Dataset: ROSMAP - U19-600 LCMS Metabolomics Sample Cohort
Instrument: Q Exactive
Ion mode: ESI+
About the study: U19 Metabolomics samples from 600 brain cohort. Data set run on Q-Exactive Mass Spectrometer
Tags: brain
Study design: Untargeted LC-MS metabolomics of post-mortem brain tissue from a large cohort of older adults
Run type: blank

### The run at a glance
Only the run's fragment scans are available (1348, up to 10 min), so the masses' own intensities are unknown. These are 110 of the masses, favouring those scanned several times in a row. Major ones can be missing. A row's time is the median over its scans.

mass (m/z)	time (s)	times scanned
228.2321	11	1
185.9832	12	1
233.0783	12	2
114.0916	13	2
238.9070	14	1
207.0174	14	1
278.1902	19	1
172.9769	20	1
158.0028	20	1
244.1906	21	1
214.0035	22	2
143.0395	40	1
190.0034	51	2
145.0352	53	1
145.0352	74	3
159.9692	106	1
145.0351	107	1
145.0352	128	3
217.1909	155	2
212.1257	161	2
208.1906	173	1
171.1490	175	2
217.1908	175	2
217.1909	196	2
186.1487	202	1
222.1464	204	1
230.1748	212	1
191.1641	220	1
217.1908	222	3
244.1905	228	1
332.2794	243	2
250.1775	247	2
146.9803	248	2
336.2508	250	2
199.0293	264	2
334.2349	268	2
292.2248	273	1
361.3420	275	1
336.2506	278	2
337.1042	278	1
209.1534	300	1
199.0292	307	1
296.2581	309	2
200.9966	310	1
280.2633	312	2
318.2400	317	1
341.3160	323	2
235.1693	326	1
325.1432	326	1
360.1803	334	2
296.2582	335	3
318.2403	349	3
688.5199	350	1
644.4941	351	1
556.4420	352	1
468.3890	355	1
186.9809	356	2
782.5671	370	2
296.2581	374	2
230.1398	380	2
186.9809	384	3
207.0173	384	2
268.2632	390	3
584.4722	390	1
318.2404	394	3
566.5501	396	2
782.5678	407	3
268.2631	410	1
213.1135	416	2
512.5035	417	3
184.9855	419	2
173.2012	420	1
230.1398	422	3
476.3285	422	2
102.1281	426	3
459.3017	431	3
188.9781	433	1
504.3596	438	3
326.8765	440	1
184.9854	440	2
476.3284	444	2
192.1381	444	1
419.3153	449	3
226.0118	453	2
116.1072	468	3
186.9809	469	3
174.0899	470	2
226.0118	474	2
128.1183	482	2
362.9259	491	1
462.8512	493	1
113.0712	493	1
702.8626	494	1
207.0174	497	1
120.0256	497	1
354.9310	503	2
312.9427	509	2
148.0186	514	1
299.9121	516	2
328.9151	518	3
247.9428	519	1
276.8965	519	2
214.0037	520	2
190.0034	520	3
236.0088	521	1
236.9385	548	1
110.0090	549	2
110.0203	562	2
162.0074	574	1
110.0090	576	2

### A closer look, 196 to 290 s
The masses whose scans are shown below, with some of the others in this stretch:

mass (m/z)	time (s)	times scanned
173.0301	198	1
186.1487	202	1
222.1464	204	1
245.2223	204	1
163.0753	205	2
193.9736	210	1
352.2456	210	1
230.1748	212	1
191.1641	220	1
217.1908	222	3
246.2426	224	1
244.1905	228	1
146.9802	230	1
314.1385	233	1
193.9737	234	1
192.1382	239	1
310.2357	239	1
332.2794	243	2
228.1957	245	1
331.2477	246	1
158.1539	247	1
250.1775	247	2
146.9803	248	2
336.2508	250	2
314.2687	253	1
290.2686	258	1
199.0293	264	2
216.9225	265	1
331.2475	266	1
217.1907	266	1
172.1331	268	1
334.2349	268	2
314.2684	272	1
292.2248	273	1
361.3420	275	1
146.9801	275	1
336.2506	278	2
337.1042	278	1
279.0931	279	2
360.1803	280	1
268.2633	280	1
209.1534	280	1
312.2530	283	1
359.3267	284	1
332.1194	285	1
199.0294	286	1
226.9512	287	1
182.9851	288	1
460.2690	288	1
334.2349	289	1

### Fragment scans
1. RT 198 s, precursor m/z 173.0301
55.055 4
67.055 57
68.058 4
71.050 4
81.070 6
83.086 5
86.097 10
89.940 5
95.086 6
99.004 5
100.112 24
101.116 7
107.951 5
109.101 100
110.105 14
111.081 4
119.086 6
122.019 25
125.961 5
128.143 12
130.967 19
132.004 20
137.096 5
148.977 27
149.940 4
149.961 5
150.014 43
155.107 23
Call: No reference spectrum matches. Formula: undetermined.

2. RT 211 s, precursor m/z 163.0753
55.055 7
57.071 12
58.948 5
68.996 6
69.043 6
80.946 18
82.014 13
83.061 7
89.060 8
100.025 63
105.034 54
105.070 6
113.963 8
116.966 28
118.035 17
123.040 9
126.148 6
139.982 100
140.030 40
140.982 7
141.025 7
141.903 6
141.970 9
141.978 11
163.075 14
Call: Peaks explained: 105.070 C8H9+, 105.034 C7H5O+, 55.055 C4H7+. Tentative composition C10H11O2+. Some main peaks are unassigned, so the spectrum may be mixed.

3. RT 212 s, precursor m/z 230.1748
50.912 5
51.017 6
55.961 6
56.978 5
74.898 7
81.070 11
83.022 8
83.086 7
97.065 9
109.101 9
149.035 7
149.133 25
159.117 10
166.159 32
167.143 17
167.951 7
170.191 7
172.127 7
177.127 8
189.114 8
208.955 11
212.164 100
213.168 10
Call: Peaks explained: 212.164 C12H22NO2+, 166.159 C11H20N+, 149.133 C11H17+. Likely formula C12H23NO3 ([M+H]+, ion C12H24NO3+). (p = 0.91). Likely class: Fatty Acyls.
Chance of each structure for C12H23NO3 [M+H]+: 12-amino-12-oxododecanoic acid, NC(=O)CCCCCCCCCCC(=O)O (in silico): 21% | none of these: 79%

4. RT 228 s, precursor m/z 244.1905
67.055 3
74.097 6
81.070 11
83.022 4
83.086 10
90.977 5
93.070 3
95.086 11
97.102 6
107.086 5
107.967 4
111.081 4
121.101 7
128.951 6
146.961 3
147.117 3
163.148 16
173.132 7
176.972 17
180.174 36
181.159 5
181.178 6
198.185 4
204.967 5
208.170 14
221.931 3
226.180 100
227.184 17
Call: The ion is C13H26NO3+. (p = 1.00)

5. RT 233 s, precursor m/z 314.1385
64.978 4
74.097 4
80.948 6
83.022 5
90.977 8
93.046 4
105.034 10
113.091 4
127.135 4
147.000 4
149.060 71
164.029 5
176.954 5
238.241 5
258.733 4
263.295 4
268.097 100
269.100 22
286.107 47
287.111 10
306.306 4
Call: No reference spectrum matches. Candidate ion formulas, none certain: C18H20NO4+ 0.93. Mass differences fit C2H4 to 286.107, C2H6O to 268.097.

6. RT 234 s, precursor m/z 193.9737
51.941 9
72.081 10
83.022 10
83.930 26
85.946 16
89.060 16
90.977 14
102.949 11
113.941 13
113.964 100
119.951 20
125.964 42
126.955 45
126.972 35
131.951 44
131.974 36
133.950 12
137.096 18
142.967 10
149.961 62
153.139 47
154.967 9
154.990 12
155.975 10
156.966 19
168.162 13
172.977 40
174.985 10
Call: Likely inorganic or metal-containing ion. (p = 0.80)

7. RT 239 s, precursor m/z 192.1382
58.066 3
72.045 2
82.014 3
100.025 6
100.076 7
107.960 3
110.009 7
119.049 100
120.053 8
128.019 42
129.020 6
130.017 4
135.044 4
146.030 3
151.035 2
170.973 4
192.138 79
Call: The ion is C12H18NO+. (p = 1.00) Likely class: Benzene and substituted derivatives.

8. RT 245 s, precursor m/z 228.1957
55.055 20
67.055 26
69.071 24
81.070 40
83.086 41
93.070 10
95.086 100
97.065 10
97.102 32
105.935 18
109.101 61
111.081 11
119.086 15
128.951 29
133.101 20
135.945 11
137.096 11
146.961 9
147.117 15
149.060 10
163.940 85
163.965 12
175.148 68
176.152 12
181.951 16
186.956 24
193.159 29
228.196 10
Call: The ion is C13H26NO2+. (p = 1.00)

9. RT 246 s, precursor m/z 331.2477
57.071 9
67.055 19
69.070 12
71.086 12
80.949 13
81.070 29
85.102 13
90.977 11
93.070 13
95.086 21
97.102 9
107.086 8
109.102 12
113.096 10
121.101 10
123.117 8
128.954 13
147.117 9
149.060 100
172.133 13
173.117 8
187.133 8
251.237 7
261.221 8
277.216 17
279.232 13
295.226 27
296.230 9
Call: Likely formula C18H34O5 ([M+H]+, ion C18H35O5+). (p = 1.00)

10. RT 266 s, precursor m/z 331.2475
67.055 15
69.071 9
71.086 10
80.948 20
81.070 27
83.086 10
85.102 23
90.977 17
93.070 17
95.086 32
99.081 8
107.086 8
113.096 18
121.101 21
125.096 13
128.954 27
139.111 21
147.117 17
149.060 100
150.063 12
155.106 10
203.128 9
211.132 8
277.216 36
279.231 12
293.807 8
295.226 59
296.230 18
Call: Likely formula C18H34O5 ([M+H]+, ion C18H35O5+). (p = 0.92)

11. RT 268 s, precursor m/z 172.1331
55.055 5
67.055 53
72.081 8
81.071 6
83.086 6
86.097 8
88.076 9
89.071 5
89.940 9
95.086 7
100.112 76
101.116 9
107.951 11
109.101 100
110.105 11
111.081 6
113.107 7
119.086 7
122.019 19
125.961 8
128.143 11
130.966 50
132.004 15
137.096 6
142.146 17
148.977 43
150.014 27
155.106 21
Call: Fragments: 109.101 C8H13+, 67.055 C5H7+. The ion is C9H18NO2+. (p = 1.00)

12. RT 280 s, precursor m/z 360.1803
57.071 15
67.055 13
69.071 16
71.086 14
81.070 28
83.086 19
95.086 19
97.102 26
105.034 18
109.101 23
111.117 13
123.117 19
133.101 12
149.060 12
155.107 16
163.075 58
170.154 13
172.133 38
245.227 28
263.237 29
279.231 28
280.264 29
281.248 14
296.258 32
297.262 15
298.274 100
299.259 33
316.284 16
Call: Assigned ions: 172.133 C9H18NO2+, 163.075 C10H11O2+, 97.102 C7H13+, 81.070 C6H9+. Tentative composition C20H26NO5+. (p = 0.63)

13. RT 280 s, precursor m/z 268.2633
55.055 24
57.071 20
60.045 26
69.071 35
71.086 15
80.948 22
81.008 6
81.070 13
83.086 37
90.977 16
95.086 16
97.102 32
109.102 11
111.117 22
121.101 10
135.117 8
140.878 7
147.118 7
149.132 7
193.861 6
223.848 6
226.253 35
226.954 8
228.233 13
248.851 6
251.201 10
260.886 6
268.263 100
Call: The ion is C17H34NO+. (p = 0.99)

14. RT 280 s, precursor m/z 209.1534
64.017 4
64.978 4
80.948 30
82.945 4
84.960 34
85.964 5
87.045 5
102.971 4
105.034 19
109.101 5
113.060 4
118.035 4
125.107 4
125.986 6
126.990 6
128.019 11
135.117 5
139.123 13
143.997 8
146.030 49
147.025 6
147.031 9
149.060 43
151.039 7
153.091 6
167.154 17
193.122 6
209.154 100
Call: Tentative composition C13H21O2+. This scan alone may not settle the call. Some main peaks are unassigned, so the spectrum may be mixed.

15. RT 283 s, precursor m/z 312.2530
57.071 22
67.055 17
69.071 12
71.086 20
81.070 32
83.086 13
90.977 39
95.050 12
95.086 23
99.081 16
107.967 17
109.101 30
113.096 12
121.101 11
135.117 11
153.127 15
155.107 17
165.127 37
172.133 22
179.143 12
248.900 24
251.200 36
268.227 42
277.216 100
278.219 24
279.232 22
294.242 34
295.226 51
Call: The ion is C18H34NO3+. (p = 1.00)

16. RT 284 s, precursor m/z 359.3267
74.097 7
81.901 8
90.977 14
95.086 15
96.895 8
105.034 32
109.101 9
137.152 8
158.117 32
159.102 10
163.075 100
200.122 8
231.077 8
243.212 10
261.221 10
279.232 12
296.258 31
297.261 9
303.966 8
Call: Tentative composition C20H43N2O3+. This ion alone may not settle the call.

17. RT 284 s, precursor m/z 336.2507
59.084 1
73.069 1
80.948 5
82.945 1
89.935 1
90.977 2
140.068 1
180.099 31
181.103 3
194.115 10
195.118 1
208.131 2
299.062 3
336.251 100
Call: Tentative composition C18H35NNaO3+. This scan alone may not settle the call. (p = 0.69)

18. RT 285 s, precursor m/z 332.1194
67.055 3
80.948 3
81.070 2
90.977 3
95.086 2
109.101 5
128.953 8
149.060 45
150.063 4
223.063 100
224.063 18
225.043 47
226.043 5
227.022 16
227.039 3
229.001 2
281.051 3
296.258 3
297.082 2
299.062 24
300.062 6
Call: Likely siloxane background ion. (p = 0.95)

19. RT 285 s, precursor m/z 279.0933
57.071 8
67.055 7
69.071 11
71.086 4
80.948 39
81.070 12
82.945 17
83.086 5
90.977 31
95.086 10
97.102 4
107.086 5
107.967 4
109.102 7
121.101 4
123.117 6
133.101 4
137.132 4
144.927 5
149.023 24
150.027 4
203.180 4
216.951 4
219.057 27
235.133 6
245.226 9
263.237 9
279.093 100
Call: The ion is C18H16OP+. Some main peaks are unassigned, so the spectrum may be mixed.

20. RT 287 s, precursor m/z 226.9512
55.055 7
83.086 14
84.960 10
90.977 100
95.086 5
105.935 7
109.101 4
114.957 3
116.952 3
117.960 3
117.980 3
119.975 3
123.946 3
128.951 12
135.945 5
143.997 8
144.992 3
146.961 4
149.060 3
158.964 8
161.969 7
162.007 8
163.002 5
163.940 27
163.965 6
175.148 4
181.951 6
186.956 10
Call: Likely salt cluster ion. (p = 0.80)

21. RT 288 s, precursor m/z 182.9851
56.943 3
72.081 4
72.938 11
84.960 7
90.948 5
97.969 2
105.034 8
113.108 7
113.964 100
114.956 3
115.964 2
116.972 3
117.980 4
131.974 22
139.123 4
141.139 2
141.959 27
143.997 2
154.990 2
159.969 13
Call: Likely inorganic or metal-containing ion. (p = 0.80)

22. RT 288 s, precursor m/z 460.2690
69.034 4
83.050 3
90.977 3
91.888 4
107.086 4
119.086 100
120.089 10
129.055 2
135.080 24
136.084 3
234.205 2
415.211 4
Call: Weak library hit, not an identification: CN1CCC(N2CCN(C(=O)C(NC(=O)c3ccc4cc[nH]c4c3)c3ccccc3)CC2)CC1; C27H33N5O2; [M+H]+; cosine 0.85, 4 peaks. Formula: undetermined.

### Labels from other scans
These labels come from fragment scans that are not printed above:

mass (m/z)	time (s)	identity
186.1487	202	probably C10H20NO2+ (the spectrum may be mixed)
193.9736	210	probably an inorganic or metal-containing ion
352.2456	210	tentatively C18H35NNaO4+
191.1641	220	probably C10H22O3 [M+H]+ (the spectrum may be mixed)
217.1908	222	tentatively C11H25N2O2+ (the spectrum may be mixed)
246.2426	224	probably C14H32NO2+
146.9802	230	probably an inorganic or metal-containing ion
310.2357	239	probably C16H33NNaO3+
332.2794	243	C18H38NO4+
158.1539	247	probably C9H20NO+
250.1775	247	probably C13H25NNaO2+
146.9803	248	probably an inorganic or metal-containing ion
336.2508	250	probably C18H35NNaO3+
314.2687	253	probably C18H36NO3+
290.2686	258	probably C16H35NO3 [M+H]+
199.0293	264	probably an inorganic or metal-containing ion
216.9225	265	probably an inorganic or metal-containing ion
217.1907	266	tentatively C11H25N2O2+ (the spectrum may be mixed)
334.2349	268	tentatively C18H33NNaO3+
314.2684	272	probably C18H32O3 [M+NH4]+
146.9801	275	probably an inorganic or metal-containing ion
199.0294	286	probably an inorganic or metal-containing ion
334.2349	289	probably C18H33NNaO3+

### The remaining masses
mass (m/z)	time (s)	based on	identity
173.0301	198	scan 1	unlabelled
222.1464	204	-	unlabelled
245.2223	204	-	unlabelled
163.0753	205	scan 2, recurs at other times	tentatively C10H11O2+ (the spectrum may be mixed) (perhaps background, or a peak's tail)
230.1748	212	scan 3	probably C12H23NO3 [M+H]+
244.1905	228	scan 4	C13H26NO3+
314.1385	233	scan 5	unlabelled
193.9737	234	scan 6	probably an inorganic or metal-containing ion
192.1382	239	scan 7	C12H18NO+
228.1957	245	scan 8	C13H26NO2+
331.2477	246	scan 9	probably C18H34O5 [M+H]+
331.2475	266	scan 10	probably C18H34O5 [M+H]+
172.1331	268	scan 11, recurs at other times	C9H18NO2+ (perhaps background, or a peak's tail)
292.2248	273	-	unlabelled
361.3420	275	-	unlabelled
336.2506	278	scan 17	tentatively C18H35NNaO3+
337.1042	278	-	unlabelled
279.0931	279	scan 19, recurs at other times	probably C18H16OP+ (the spectrum may be mixed) (perhaps background, or a peak's tail)
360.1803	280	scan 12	tentatively C20H26NO5+
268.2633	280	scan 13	C17H34NO+
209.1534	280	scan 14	tentatively C13H21O2+ (the spectrum may be mixed)
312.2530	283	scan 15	C18H34NO3+
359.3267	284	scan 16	tentatively C20H43N2O3+
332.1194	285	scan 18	probably a siloxane background ion
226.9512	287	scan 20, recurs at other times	probably a salt cluster ion (perhaps background, or a peak's tail)
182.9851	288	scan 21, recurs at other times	probably an inorganic or metal-containing ion (perhaps background, or a peak's tail)
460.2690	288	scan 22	unlabelled